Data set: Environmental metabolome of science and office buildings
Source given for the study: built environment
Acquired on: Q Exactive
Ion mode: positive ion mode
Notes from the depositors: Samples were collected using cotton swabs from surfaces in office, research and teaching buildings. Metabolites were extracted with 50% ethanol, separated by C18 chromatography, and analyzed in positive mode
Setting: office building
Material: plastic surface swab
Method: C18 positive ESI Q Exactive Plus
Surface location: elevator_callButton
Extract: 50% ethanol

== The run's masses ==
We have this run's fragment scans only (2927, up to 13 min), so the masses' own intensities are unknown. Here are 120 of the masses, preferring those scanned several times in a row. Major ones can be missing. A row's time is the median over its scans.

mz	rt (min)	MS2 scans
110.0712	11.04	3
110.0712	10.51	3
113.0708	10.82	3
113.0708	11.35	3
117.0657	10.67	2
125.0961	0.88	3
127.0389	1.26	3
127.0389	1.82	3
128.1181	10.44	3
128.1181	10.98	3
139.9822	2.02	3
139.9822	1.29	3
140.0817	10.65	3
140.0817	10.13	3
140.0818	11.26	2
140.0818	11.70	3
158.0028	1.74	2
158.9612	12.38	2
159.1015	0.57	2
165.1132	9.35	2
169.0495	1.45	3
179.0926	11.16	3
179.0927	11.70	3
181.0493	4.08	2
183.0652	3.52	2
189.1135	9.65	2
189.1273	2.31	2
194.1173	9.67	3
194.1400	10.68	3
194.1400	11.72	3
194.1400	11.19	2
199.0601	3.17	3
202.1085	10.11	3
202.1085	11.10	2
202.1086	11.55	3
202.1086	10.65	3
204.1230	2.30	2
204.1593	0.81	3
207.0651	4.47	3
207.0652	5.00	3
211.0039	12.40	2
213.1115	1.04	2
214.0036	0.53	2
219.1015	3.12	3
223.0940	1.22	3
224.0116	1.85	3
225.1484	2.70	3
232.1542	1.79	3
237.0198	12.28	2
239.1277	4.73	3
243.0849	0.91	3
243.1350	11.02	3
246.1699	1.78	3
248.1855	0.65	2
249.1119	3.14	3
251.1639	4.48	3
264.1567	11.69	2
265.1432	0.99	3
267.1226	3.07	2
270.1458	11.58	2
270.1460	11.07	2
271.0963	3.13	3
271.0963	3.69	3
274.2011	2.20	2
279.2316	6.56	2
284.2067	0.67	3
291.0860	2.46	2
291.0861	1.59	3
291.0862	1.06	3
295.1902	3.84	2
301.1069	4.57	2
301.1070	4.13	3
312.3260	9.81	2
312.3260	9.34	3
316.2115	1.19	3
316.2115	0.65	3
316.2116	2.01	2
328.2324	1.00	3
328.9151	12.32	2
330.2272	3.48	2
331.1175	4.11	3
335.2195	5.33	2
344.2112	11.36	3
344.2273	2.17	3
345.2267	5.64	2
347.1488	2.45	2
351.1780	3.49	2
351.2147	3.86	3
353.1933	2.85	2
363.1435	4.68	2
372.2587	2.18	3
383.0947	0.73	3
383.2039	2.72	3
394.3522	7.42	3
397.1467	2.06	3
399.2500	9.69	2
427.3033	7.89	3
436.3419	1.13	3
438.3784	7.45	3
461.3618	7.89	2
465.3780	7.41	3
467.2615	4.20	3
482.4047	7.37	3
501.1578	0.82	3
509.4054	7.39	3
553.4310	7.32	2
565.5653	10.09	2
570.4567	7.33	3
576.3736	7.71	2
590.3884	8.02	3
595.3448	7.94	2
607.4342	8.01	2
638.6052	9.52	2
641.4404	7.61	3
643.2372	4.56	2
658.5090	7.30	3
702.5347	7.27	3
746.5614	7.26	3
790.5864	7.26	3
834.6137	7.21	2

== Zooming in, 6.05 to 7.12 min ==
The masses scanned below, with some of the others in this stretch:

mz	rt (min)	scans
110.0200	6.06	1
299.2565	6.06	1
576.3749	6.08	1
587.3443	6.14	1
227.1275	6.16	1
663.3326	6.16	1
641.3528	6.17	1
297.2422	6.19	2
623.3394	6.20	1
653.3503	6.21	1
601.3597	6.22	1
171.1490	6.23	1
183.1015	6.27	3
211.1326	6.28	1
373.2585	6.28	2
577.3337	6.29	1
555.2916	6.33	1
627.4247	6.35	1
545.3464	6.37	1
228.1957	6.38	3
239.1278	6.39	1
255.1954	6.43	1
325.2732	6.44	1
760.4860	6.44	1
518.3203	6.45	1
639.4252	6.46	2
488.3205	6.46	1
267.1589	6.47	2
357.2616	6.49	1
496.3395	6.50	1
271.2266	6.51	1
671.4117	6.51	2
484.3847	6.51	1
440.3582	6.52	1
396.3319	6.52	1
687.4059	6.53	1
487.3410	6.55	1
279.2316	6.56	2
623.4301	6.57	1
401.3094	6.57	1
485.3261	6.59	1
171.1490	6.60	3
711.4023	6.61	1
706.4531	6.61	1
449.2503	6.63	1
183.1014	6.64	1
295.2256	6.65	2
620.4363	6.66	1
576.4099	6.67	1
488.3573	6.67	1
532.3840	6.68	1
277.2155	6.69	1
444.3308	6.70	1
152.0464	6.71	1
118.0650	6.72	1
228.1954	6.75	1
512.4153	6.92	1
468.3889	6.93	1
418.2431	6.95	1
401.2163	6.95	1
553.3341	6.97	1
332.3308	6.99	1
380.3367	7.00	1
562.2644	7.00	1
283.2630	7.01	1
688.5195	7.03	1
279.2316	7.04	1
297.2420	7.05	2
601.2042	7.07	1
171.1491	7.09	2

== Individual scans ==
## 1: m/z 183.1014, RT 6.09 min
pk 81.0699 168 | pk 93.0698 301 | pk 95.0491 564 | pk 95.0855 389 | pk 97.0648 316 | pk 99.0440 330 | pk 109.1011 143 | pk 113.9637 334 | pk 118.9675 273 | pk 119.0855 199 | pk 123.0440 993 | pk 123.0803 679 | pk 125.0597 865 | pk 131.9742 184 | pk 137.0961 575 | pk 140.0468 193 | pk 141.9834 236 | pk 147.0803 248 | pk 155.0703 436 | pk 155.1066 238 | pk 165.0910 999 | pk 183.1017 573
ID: Ion formula C10H15O3+; adduct and structure open.
Peaks: 81.0699 = C6H9+; 93.0698 = C7H9+; 95.0491 = C6H7O+; 95.0855 = C7H11+; 97.0648 = C6H9O+; 99.0440 = C5H7O2+; 109.1011 = C8H13+; 119.0855 = C9H11+; 123.0440 = C7H7O2+; 123.0803 = C8H11O+; 125.0597 = C7H9O2+; 137.0961 = C9H13O+; 140.0468 = C7H8O3+•; 147.0803 = C10H11O+; 155.0703 = C8H11O3+; 155.1066 = C9H15O2+; 165.0910 = C10H13O2+; 183.1017 = C10H15O3+ (precursor)

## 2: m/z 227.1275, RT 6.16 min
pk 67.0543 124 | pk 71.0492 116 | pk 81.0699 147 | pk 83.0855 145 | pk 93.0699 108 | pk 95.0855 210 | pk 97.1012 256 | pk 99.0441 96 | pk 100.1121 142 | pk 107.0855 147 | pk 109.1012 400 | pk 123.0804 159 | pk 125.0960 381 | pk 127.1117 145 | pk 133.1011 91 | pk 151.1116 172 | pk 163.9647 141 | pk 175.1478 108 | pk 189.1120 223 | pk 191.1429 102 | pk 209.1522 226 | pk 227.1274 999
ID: Ion formula C12H19O4+; adduct and structure open.
Peaks: 67.0543 = C5H7+; 71.0492 = C4H7O+; 81.0699 = C6H9+; 83.0855 = C6H11+; 93.0699 = C7H9+; 95.0855 = C7H11+; 97.1012 = C7H13+; 99.0441 = C5H7O2+; 107.0855 = C8H11+; 109.1012 = C8H13+; 123.0804 = C8H11O+; 127.1117 = C8H15O+; 133.1011 = C10H13+; 151.1116 = C10H15O+; 189.1120 = C9H17O4+; 227.1274 = C12H19O4+ (precursor)

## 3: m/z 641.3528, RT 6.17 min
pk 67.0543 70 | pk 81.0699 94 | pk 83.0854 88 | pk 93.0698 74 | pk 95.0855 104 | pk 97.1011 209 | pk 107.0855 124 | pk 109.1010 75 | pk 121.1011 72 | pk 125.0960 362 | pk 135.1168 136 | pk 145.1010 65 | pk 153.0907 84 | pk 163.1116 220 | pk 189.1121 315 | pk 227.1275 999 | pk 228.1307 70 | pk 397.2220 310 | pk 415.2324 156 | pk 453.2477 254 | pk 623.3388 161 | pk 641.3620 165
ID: Ion formula C33H53O12+; adduct and structure open.
Peaks: 67.0543 = C5H7+; 81.0699 = C6H9+; 83.0854 = C6H11+; 93.0698 = C7H9+; 95.0855 = C7H11+; 97.1011 = C7H13+; 107.0855 = C8H11+; 109.1010 = C8H13+; 121.1011 = C9H13+; 135.1168 = C10H15+; 145.1010 = C11H13+; 153.0907 = C9H13O2+; 163.1116 = C11H15O+; 189.1121 = C9H17O4+; 227.1275 = C12H19O4+; 397.2220 = C21H33O7+; 415.2324 = C21H35O8+; 453.2477 = C24H37O8+

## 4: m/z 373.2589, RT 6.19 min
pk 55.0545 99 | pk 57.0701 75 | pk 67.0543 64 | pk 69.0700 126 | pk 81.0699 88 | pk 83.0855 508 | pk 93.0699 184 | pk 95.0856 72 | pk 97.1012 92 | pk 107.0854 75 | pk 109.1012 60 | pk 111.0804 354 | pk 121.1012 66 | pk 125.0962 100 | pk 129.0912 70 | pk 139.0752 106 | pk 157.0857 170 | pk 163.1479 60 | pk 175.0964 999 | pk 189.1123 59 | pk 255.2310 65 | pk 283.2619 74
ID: C20H37O6+; most likely C20H36O6 as [M+H]+. No structure assigned. Likely class: Fatty Acyls.
Peaks: 55.0545 = C4H7+; 57.0701 = C4H9+; 67.0543 = C5H7+; 69.0700 = C5H9+; 81.0699 = C6H9+; 83.0855 = C6H11+; 93.0699 = C7H9+; 95.0856 = C7H11+; 97.1012 = C7H13+; 107.0854 = C8H11+; 109.1012 = C8H13+; 111.0804 = C7H11O+; 121.1012 = C9H13+; 129.0912 = C7H13O2+; 139.0752 = C8H11O2+; 157.0857 = C8H13O3+; 163.1479 = C12H19+; 175.0964 = C8H15O4+; 189.1123 = C9H17O4+; 255.2310 = C16H31O2+
Ranked candidates for C20H36O6 [M+H]+: 9% O=C(O)CCCCCCCCCCCOC(=O)CCCCCCC(=O)O (in silico); 3% CCCCCCCCCCC(OC(=O)CCCCCCC(=O)O)C(=O)O (in silico); 88% not listed

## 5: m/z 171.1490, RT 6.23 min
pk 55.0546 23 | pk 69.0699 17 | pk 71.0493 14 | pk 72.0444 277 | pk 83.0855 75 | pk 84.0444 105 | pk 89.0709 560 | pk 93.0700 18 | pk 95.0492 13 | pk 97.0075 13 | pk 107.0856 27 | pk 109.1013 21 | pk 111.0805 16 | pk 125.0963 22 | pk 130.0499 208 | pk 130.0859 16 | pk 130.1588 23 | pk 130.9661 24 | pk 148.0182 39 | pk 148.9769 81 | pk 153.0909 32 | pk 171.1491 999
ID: C9H19N2O+; most likely C9H18N2O as [M+H]+. No structure assigned.
Peaks: 55.0546 = C4H7+; 72.0444 = C3H6NO+; 83.0855 = C6H11+; 84.0444 = C4H6NO+; 89.0709 = C3H9N2O+; 107.0856 = C8H11+; 171.1491 = C9H19N2O+ (precursor)
Ranked candidates for C9H18N2O [M+H]+: 14% 3-Cyclohexyl-1,1-dimethylurea, CN(C)C(=O)NC1CCCCC1; 86% not listed

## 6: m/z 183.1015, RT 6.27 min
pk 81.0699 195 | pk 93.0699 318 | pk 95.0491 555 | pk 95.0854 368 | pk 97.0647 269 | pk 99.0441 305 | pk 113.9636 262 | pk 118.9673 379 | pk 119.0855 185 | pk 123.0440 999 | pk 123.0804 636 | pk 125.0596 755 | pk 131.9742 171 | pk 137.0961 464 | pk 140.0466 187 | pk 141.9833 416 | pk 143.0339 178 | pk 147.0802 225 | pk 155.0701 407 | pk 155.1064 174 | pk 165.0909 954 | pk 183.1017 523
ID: Ion formula C10H15O3+; adduct and structure open.
Peaks: 81.0699 = C6H9+; 93.0699 = C7H9+; 95.0491 = C6H7O+; 95.0854 = C7H11+; 97.0647 = C6H9O+; 99.0441 = C5H7O2+; 119.0855 = C9H11+; 123.0440 = C7H7O2+; 123.0804 = C8H11O+; 125.0596 = C7H9O2+; 137.0961 = C9H13O+; 140.0466 = C7H8O3+•; 147.0802 = C10H11O+; 155.0701 = C8H11O3+; 155.1064 = C9H15O2+; 165.0909 = C10H13O2+; 183.1017 = C10H15O3+ (precursor)

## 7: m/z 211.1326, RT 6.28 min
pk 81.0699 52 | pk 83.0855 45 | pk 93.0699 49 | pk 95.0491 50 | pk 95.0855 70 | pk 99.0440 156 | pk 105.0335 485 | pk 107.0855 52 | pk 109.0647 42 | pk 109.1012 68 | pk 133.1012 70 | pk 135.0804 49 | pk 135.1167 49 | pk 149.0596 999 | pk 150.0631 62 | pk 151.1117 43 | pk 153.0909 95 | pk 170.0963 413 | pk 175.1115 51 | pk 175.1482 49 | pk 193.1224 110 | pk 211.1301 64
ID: C12H19O3+; most likely C12H18O3 as [M+H]+. No structure assigned.
Peaks: 81.0699 = C6H9+; 83.0855 = C6H11+; 93.0699 = C7H9+; 95.0491 = C6H7O+; 95.0855 = C7H11+; 99.0440 = C5H7O2+; 105.0335 = C7H5O+; 107.0855 = C8H11+; 109.0647 = C7H9O+; 109.1012 = C8H13+; 133.1012 = C10H13+; 135.0804 = C9H11O+; 135.1167 = C10H15+; 149.0596 = C9H9O2+; 151.1117 = C10H15O+; 153.0909 = C9H13O2+; 175.1115 = C12H15O+; 193.1224 = C12H17O2+

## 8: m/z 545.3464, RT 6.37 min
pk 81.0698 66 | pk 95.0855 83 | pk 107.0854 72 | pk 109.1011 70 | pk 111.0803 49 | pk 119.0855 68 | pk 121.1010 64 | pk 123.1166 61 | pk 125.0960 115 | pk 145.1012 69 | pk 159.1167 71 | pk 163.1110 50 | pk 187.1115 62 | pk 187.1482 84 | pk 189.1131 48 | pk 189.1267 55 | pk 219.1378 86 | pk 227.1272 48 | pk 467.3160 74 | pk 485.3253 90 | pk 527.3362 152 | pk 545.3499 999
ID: Level 4: C32H49O7+.
Peaks: 81.0698 = C6H9+; 95.0855 = C7H11+; 107.0854 = C8H11+; 109.1011 = C8H13+; 111.0803 = C7H11O+; 119.0855 = C9H11+; 121.1010 = C9H13+; 123.1166 = C9H15+; 145.1012 = C11H13+; 159.1167 = C12H15+; 163.1110 = C11H15O+; 187.1115 = C13H15O+; 187.1482 = C14H19+; 189.1267 = C13H17O+; 219.1378 = C14H19O2+; 227.1272 = C12H19O4+; 467.3160 = C30H43O4+; 485.3253 = C30H45O5+; 527.3362 = C32H47O6+; 545.3499 = C32H49O7+ (precursor)

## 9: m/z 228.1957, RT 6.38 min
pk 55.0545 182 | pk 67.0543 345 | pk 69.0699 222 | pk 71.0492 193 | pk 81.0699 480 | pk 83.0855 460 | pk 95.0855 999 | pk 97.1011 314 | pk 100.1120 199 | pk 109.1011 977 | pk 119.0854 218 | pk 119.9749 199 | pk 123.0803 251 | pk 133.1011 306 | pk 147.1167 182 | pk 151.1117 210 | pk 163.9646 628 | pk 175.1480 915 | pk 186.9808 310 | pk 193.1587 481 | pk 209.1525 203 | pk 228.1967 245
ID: Ion formula C13H26NO2+; adduct and structure open.
Peaks: 55.0545 = C4H7+; 67.0543 = C5H7+; 69.0699 = C5H9+; 71.0492 = C4H7O+; 81.0699 = C6H9+; 83.0855 = C6H11+; 95.0855 = C7H11+; 97.1011 = C7H13+; 100.1120 = C6H14N+; 109.1011 = C8H13+; 119.0854 = C9H11+; 123.0803 = C8H11O+; 133.1011 = C10H13+; 147.1167 = C11H15+; 151.1117 = C10H15O+; 175.1480 = C13H19+; 193.1587 = C13H21O+; 228.1967 = C13H26NO2+ (precursor)

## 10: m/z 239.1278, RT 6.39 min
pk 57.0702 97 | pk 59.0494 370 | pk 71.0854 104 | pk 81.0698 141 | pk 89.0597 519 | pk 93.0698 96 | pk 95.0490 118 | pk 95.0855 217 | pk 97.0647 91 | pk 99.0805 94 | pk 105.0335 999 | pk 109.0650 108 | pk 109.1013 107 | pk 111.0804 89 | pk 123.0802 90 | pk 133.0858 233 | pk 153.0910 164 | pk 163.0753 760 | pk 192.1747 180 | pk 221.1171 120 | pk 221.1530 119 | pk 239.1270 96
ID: C13H19O4+; most likely C13H18O4 as [M+H]+. No structure assigned. Likely class: Benzene and substituted derivatives.
Peaks: 57.0702 = C4H9+; 59.0494 = C3H7O+; 71.0854 = C5H11+; 81.0698 = C6H9+; 89.0597 = C4H9O2+; 93.0698 = C7H9+; 95.0490 = C6H7O+; 95.0855 = C7H11+; 97.0647 = C6H9O+; 99.0805 = C6H11O+; 105.0335 = C7H5O+; 109.0650 = C7H9O+; 109.1013 = C8H13+; 111.0804 = C7H11O+; 123.0802 = C8H11O+; 133.0858 = C6H13O3+; 153.0910 = C9H13O2+; 163.0753 = C10H11O2+; 221.1171 = C13H17O3+; 239.1270 = C13H19O4+ (precursor)
Ranked candidates for C13H18O4 [M+H]+: 10% 1-(2-hydroxypropoxy)propan-2-yl benzoate, CC(O)COCC(C)OC(=O)c1ccccc1; 90% not listed

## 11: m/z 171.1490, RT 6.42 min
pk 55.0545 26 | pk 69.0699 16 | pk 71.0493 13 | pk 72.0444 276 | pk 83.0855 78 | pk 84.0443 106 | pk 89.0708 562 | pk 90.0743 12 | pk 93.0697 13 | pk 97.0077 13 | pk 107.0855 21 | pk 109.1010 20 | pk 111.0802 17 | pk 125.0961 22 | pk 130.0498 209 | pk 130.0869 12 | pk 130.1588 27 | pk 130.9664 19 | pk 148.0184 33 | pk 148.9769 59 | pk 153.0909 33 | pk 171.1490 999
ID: C9H19N2O+; most likely C9H18N2O as [M+H]+. No structure assigned.
Peaks: 55.0545 = C4H7+; 72.0444 = C3H6NO+; 83.0855 = C6H11+; 84.0443 = C4H6NO+; 89.0708 = C3H9N2O+; 171.1490 = C9H19N2O+ (precursor)
Ranked candidates for C9H18N2O [M+H]+: 14% 3-Cyclohexyl-1,1-dimethylurea, CN(C)C(=O)NC1CCCCC1; 86% not listed

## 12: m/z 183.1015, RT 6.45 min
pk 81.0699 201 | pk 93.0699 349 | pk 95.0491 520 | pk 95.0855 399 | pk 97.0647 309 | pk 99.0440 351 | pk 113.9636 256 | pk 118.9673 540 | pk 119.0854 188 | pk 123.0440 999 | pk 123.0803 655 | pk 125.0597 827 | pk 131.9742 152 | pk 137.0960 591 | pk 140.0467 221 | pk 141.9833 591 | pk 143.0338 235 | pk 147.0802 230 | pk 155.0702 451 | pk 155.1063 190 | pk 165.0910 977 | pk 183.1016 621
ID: Ion formula C10H15O3+; adduct and structure open.
Peaks: 81.0699 = C6H9+; 93.0699 = C7H9+; 95.0491 = C6H7O+; 95.0855 = C7H11+; 97.0647 = C6H9O+; 99.0440 = C5H7O2+; 119.0854 = C9H11+; 123.0440 = C7H7O2+; 123.0803 = C8H11O+; 125.0597 = C7H9O2+; 137.0960 = C9H13O+; 140.0467 = C7H8O3+•; 147.0802 = C10H11O+; 155.0702 = C8H11O3+; 155.1063 = C9H15O2+; 165.0910 = C10H13O2+; 183.1016 = C10H15O3+ (precursor)

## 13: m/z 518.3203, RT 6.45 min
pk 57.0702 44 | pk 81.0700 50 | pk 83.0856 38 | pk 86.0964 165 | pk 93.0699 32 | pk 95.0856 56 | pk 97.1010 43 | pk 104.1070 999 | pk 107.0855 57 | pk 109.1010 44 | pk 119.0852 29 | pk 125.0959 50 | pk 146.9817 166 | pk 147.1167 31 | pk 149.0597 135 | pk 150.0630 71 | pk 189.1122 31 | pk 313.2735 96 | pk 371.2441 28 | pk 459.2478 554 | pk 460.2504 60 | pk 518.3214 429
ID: C24H50NNaO7P+; most likely C24H50NO7P as [M+Na]+. No structure assigned. Likely class: Glycerophospholipids.
Peaks: 57.0702 = C4H9+; 81.0700 = C6H9+; 86.0964 = C5H12N+; 95.0856 = C7H11+; 97.1010 = C7H13+; 104.1070 = C5H14NO+; 107.0855 = C8H11+; 109.1010 = C8H13+; 146.9817 = C2H5NaO4P+; 149.0597 = C9H9O2+; 313.2735 = C19H37O3+; 459.2478 = C21H41NaO7P+; 518.3214 = C24H50NNaO7P+ (precursor)

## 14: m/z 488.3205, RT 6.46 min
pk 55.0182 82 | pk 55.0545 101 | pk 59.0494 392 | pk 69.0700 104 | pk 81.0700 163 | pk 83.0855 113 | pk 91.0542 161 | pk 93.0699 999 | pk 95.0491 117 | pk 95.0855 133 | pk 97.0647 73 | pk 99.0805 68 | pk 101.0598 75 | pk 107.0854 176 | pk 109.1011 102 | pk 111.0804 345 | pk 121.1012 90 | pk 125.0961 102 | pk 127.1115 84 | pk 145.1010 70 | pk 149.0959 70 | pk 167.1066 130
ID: Formula only (level 4): C25H42O8, [M+NH4]+.
Peaks: 55.0182 = C3H3O+; 55.0545 = C4H7+; 59.0494 = C3H7O+; 69.0700 = C5H9+; 81.0700 = C6H9+; 83.0855 = C6H11+; 91.0542 = C7H7+; 93.0699 = C7H9+; 95.0491 = C6H7O+; 95.0855 = C7H11+; 97.0647 = C6H9O+; 99.0805 = C6H11O+; 101.0598 = C5H9O2+; 107.0854 = C8H11+; 109.1011 = C8H13+; 111.0804 = C7H11O+; 121.1012 = C9H13+; 127.1115 = C8H15O+; 145.1010 = C11H13+; 149.0959 = C10H13O+; 167.1066 = C10H15O2+

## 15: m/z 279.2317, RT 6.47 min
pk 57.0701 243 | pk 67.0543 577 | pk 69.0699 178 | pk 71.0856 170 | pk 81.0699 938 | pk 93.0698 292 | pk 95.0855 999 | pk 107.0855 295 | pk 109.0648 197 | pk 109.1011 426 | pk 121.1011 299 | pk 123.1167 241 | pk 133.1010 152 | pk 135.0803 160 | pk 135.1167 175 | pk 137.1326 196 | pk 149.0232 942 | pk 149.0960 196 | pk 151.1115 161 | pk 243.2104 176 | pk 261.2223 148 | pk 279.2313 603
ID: Ion formula C18H31O2+; adduct and structure open. Likely class: Fatty Acyls.
Peaks: 57.0701 = C4H9+; 67.0543 = C5H7+; 69.0699 = C5H9+; 71.0856 = C5H11+; 81.0699 = C6H9+; 93.0698 = C7H9+; 95.0855 = C7H11+; 107.0855 = C8H11+; 109.0648 = C7H9O+; 109.1011 = C8H13+; 121.1011 = C9H13+; 123.1167 = C9H15+; 133.1010 = C10H13+; 135.0803 = C9H11O+; 135.1167 = C10H15+; 137.1326 = C10H17+; 149.0960 = C10H13O+; 151.1115 = C10H15O+; 243.2104 = C18H27+; 279.2313 = C18H31O2+ (precursor)

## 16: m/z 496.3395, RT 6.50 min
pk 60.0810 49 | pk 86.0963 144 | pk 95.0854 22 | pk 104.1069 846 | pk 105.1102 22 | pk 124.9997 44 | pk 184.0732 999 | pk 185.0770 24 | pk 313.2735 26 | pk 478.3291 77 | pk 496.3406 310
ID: Appears at about the same time as scan 13, and the two masses fit one molecule, C24H50NO7P, as [M+Na]+ there and [M+H]+ here. [M+H]+ of LPC 16:0, C24H50NO7P (rule-based lipid annotation).
Peaks: 60.0810 = C3H10N+; 86.0963 = C5H12N+; 104.1069 = C5H14NO+; 124.9997 = C2H6O4P+; 184.0732 = C5H15NO4P+; 478.3291 = C24H49NO6P+; 496.3406 = C24H51NO7P+ (precursor)

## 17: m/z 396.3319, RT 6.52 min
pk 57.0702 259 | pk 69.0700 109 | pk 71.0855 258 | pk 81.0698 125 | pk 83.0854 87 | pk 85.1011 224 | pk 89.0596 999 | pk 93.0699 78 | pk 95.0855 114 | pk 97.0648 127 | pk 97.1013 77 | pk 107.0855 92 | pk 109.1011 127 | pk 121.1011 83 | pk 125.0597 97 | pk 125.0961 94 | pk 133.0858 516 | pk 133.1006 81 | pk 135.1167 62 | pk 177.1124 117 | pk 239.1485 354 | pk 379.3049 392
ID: C20H46NO6+; most likely C20H42O6 as [M+NH4]+. No structure assigned. Likely class: Organooxygen compounds.
Peaks: 57.0702 = C4H9+; 69.0700 = C5H9+; 71.0855 = C5H11+; 81.0698 = C6H9+; 83.0854 = C6H11+; 85.1011 = C6H13+; 89.0596 = C4H9O2+; 93.0699 = C7H9+; 95.0855 = C7H11+; 97.0648 = C6H9O+; 97.1013 = C7H13+; 107.0855 = C8H11+; 109.1011 = C8H13+; 121.1011 = C9H13+; 125.0597 = C7H9O2+; 133.0858 = C6H13O3+; 133.1006 = C10H13+; 135.1167 = C10H15+; 177.1124 = C8H17O4+; 239.1485 = C10H23O6+; 379.3049 = C20H43O6+
Ranked candidates for C20H42O6 [M+NH4]+: 52% 2-[2-[2-[2-(2-decoxyethoxy)ethoxy]ethoxy]ethoxy]ethanol, CCCCCCCCCCOCCOCCOCCOCCOCCO; 6% CCCCC(C)CCCCOCCOCCOCCOCCOCCO; 5% CCCCCCC(C)CCOCCOCCOCCOCCOCCO; 4% CC(C)CCCCCCCOCCOCCOCCOCCOCCO; 4% CCCCCC(C)CCCOCCOCCOCCOCCOCCO; 29% not listed

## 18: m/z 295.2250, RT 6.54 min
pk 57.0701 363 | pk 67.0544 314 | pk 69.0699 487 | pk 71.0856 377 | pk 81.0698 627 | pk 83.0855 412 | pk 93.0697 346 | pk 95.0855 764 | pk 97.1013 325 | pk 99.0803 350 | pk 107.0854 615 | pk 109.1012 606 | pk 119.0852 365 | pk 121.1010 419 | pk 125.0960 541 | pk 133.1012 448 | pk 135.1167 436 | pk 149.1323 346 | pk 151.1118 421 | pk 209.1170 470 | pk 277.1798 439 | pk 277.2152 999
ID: Ion formula C18H31O3+; adduct and structure open.
Peaks: 57.0701 = C4H9+; 67.0544 = C5H7+; 69.0699 = C5H9+; 71.0856 = C5H11+; 81.0698 = C6H9+; 83.0855 = C6H11+; 93.0697 = C7H9+; 95.0855 = C7H11+; 97.1013 = C7H13+; 99.0803 = C6H11O+; 107.0854 = C8H11+; 109.1012 = C8H13+; 119.0852 = C9H11+; 121.1010 = C9H13+; 133.1012 = C10H13+; 135.1167 = C10H15+; 149.1323 = C11H17+; 151.1118 = C10H15O+; 209.1170 = C12H17O3+; 277.2152 = C18H29O2+

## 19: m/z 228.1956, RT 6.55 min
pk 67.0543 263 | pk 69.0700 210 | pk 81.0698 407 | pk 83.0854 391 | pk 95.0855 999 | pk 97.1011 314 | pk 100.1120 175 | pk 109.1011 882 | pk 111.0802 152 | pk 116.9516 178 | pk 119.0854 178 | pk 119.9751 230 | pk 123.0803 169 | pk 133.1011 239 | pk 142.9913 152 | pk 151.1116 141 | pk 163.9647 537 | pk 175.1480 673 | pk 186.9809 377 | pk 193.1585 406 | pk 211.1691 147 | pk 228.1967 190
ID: Ion formula C13H26NO2+; adduct and structure open.
Peaks: 67.0543 = C5H7+; 69.0700 = C5H9+; 81.0698 = C6H9+; 83.0854 = C6H11+; 95.0855 = C7H11+; 97.1011 = C7H13+; 100.1120 = C6H14N+; 109.1011 = C8H13+; 111.0802 = C7H11O+; 119.0854 = C9H11+; 123.0803 = C8H11O+; 133.1011 = C10H13+; 151.1116 = C10H15O+; 175.1480 = C13H19+; 193.1585 = C13H21O+; 211.1691 = C13H23O2+; 228.1967 = C13H26NO2+ (precursor)

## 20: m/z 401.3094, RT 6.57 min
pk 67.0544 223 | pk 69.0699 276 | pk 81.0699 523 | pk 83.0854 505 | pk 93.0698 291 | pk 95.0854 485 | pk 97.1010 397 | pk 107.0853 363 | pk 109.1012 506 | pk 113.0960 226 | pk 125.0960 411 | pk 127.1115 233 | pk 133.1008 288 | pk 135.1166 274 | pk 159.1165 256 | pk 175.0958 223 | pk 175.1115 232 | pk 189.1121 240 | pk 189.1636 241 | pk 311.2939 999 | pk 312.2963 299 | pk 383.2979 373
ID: Mass differences fit H2O to 383.2979. Fragments with one fitting formula: 159.1165 C12H15+, 135.1166 C10H15+, 133.1008 C10H13+, 127.1115 C8H15O+, 113.0960 C7H13O+, 109.1012 C8H13+, 107.0853 C8H11+, 97.1010 C7H13+, 95.0854 C7H11+, 93.0698 C7H9+, 83.0854 C6H11+, 81.0699 C6H9+, 69.0699 C5H9+, 67.0544 C5H7+. Formula candidates: C23H45O3S+, score 0.12.

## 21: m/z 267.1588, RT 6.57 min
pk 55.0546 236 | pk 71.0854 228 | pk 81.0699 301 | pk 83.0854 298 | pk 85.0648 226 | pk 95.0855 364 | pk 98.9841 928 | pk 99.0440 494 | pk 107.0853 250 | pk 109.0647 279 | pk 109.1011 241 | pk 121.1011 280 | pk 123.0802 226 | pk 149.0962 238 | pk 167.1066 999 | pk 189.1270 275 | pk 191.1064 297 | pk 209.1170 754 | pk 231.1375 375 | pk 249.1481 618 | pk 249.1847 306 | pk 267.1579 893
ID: Ion formula C15H23O4+; adduct and structure open.
Peaks: 55.0546 = C4H7+; 71.0854 = C5H11+; 81.0699 = C6H9+; 83.0854 = C6H11+; 85.0648 = C5H9O+; 95.0855 = C7H11+; 99.0440 = C5H7O2+; 107.0853 = C8H11+; 109.0647 = C7H9O+; 109.1011 = C8H13+; 121.1011 = C9H13+; 123.0802 = C8H11O+; 149.0962 = C10H13O+; 167.1066 = C10H15O2+; 189.1270 = C13H17O+; 191.1064 = C12H15O2+; 209.1170 = C12H17O3+; 231.1375 = C15H19O2+; 249.1481 = C15H21O3+; 267.1579 = C15H23O4+ (precursor)

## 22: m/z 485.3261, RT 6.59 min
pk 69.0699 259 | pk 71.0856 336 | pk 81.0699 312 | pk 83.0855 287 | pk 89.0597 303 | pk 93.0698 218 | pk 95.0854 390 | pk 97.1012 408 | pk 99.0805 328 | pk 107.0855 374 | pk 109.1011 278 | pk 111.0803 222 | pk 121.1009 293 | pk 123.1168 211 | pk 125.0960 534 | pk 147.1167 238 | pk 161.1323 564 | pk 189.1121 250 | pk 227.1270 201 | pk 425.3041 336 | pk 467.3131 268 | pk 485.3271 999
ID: Ion formula C30H45O5+; adduct and structure open.
Peaks: 69.0699 = C5H9+; 71.0856 = C5H11+; 81.0699 = C6H9+; 83.0855 = C6H11+; 93.0698 = C7H9+; 95.0854 = C7H11+; 97.1012 = C7H13+; 99.0805 = C6H11O+; 107.0855 = C8H11+; 109.1011 = C8H13+; 111.0803 = C7H11O+; 121.1009 = C9H13+; 123.1168 = C9H15+; 147.1167 = C11H15+; 161.1323 = C12H17+; 189.1121 = C9H17O4+; 227.1270 = C12H19O4+; 425.3041 = C28H41O3+; 485.3271 = C30H45O5+ (precursor)

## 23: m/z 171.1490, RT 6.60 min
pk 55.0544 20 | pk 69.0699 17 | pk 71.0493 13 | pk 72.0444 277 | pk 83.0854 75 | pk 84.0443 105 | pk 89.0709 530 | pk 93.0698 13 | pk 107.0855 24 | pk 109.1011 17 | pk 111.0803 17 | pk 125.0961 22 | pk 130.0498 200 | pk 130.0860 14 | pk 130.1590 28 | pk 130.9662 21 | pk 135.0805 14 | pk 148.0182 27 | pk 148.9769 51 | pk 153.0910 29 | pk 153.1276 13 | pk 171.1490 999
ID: C9H19N2O+; most likely C9H18N2O as [M+H]+. No structure assigned.
Peaks: 72.0444 = C3H6NO+; 83.0854 = C6H11+; 84.0443 = C4H6NO+; 89.0709 = C3H9N2O+; 107.0855 = C8H11+; 171.1490 = C9H19N2O+ (precursor)
Ranked candidates for C9H18N2O [M+H]+: 14% 3-Cyclohexyl-1,1-dimethylurea, CN(C)C(=O)NC1CCCCC1; 86% not listed

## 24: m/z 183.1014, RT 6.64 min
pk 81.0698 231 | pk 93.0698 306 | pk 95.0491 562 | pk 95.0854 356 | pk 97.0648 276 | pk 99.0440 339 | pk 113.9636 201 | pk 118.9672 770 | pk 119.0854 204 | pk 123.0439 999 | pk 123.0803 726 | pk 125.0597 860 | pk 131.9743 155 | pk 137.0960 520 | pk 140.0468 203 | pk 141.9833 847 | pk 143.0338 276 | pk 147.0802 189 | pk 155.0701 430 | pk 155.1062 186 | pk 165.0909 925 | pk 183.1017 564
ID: C10H15O3+; most likely C10H14O3 as [M+H]+. No structure assigned.
Peaks: 81.0698 = C6H9+; 93.0698 = C7H9+; 95.0491 = C6H7O+; 95.0854 = C7H11+; 97.0648 = C6H9O+; 99.0440 = C5H7O2+; 119.0854 = C9H11+; 123.0439 = C7H7O2+; 123.0803 = C8H11O+; 125.0597 = C7H9O2+; 137.0960 = C9H13O+; 140.0468 = C7H8O3+•; 147.0802 = C10H11O+; 155.0701 = C8H11O3+; 155.1062 = C9H15O2+; 165.0909 = C10H13O2+; 183.1017 = C10H15O3+ (precursor)

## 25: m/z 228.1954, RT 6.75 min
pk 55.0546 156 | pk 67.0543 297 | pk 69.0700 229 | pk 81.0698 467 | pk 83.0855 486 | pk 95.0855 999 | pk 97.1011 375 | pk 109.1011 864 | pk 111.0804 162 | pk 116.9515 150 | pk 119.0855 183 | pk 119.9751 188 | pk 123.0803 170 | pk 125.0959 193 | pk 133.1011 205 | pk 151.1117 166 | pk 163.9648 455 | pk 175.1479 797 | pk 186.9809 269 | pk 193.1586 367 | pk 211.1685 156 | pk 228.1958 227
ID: Ion formula C13H26NO2+; adduct and structure open. Likely class: Fatty Acyls.
Peaks: 55.0546 = C4H7+; 67.0543 = C5H7+; 69.0700 = C5H9+; 81.0698 = C6H9+; 83.0855 = C6H11+; 95.0855 = C7H11+; 97.1011 = C7H13+; 109.1011 = C8H13+; 111.0804 = C7H11O+; 119.0855 = C9H11+; 123.0803 = C8H11O+; 133.1011 = C10H13+; 151.1117 = C10H15O+; 175.1479 = C13H19+; 193.1586 = C13H21O+; 211.1685 = C13H23O2+; 228.1958 = C13H26NO2+ (precursor)

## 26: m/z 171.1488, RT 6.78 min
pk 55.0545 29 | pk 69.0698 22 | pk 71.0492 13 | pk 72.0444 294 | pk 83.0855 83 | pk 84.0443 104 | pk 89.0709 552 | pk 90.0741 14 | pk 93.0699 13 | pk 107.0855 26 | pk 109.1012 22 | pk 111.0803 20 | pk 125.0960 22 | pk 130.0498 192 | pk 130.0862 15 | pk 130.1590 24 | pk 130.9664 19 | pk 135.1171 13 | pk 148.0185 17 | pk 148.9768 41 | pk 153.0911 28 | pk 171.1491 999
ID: C9H19N2O+; most likely C9H18N2O as [M+H]+. No structure assigned.
Peaks: 55.0545 = C4H7+; 72.0444 = C3H6NO+; 83.0855 = C6H11+; 84.0443 = C4H6NO+; 89.0709 = C3H9N2O+; 107.0855 = C8H11+; 171.1491 = C9H19N2O+ (precursor)
Ranked candidates for C9H18N2O [M+H]+: 14% 3-Cyclohexyl-1,1-dimethylurea, CN(C)C(=O)NC1CCCCC1; 86% not listed

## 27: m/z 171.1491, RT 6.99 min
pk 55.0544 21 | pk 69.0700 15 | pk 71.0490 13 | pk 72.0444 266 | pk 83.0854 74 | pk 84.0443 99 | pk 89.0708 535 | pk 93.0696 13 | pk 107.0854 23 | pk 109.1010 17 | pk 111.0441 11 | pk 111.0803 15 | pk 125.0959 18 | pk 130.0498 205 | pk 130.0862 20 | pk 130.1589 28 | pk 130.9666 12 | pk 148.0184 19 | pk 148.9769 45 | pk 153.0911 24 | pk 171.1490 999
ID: C9H19N2O+; most likely C9H18N2O as [M+H]+. No structure assigned.
Peaks: 72.0444 = C3H6NO+; 83.0854 = C6H11+; 84.0443 = C4H6NO+; 89.0708 = C3H9N2O+; 107.0854 = C8H11+; 171.1490 = C9H19N2O+ (precursor)
Ranked candidates for C9H18N2O [M+H]+: 14% 3-Cyclohexyl-1,1-dimethylurea, CN(C)C(=O)NC1CCCCC1; 86% not listed

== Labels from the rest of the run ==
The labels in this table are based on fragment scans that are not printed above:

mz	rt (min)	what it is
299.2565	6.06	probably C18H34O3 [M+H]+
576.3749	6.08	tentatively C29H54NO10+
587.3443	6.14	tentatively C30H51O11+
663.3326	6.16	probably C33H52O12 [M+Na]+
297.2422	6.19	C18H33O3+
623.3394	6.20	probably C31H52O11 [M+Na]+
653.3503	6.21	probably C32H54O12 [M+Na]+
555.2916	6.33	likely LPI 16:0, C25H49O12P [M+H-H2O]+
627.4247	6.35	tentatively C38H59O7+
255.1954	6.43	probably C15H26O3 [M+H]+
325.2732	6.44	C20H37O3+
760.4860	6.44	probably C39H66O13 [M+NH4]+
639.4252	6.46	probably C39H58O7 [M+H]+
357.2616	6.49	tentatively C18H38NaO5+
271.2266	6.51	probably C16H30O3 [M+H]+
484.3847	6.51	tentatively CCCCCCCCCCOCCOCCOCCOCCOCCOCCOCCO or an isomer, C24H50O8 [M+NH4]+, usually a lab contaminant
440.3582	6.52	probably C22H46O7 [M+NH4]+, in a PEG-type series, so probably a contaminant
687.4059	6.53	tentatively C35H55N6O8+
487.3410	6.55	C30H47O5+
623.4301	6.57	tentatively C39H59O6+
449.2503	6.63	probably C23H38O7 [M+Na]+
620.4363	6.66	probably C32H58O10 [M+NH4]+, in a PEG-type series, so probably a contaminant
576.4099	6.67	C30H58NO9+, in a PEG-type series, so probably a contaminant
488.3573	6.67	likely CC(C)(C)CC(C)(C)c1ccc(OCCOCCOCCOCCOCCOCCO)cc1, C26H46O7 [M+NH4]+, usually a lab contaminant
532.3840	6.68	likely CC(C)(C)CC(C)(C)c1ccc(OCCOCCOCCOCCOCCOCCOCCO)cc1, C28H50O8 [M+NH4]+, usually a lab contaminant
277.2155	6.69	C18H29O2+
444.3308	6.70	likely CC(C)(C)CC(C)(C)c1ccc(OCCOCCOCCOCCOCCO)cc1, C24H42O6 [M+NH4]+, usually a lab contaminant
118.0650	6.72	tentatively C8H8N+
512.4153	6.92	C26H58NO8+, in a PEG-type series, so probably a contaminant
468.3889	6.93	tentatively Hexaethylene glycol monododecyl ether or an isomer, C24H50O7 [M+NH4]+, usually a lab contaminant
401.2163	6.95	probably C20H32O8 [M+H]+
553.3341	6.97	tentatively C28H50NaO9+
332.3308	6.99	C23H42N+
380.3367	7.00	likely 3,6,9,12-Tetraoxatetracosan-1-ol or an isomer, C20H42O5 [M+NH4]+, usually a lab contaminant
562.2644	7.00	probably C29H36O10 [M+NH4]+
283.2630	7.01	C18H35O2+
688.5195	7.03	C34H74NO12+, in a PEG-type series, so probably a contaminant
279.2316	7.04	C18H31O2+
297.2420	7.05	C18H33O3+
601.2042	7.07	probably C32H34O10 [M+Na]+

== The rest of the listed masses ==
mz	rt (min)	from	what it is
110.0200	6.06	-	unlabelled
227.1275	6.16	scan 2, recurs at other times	C12H19O4+ (perhaps background, or a peak's tail)
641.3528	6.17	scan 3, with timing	probably [M+H]+ of the molecule that gives 663.3326 (C33H52O12)
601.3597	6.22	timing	probably [M+H]+ of the molecule that gives 623.3394 (C31H52O11)
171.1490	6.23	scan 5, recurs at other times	probably C9H18N2O [M+H]+ (perhaps background, or a peak's tail)
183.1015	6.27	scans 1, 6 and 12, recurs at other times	C10H15O3+ (perhaps background, or a peak's tail)
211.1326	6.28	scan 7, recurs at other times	probably C12H18O3 [M+H]+ (perhaps background, or a peak's tail)
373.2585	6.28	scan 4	probably C20H36O6 [M+H]+
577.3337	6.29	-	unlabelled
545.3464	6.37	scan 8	C32H49O7+
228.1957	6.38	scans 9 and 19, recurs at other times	C13H26NO2+ (perhaps background, or a peak's tail)
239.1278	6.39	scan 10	probably C13H18O4 [M+H]+
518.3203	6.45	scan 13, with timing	probably [M+Na]+ of the molecule that gives 496.3395 (LPC 16:0)
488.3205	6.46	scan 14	probably C25H42O8 [M+NH4]+
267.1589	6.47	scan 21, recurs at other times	C15H23O4+ (perhaps background, or a peak's tail)
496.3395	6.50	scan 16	LPC 16:0, C24H50NO7P [M+H]+
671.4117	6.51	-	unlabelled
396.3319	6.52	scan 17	probably C20H42O6 [M+NH4]+, in a PEG-type series, so probably a contaminant
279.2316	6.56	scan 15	C18H31O2+
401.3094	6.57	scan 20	unlabelled
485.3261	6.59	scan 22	C30H45O5+
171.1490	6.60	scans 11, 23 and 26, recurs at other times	probably C9H18N2O [M+H]+ (perhaps background, or a peak's tail)
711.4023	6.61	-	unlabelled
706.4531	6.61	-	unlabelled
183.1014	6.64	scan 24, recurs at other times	probably C10H14O3 [M+H]+ (perhaps background, or a peak's tail)
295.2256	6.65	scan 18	C18H31O3+
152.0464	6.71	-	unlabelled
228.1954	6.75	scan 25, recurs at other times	C13H26NO2+ (perhaps background, or a peak's tail)
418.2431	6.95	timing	probably [M+NH4]+ of the molecule that gives 401.2163 (C20H32O8)
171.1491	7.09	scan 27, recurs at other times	probably C9H18N2O [M+H]+ (perhaps background, or a peak's tail)

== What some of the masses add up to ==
- At 6.16 min, 2 masses probably come from one molecule, C33H52O12: 663.3326 [M+Na]+ and 641.3528 [M+H]+.
- At 6.20 min, 2 masses probably come from one molecule, C31H52O11: 623.3394 [M+Na]+ and 601.3597 [M+H]+.
- At 6.50 min, 2 masses probably come from one molecule, LPC 16:0 (C24H50NO7P): 496.3395 [M+H]+ and 518.3203 [M+Na]+.
- At 6.95 min, 2 masses probably come from one molecule, C20H32O8: 401.2163 [M+H]+ and 418.2431 [M+NH4]+.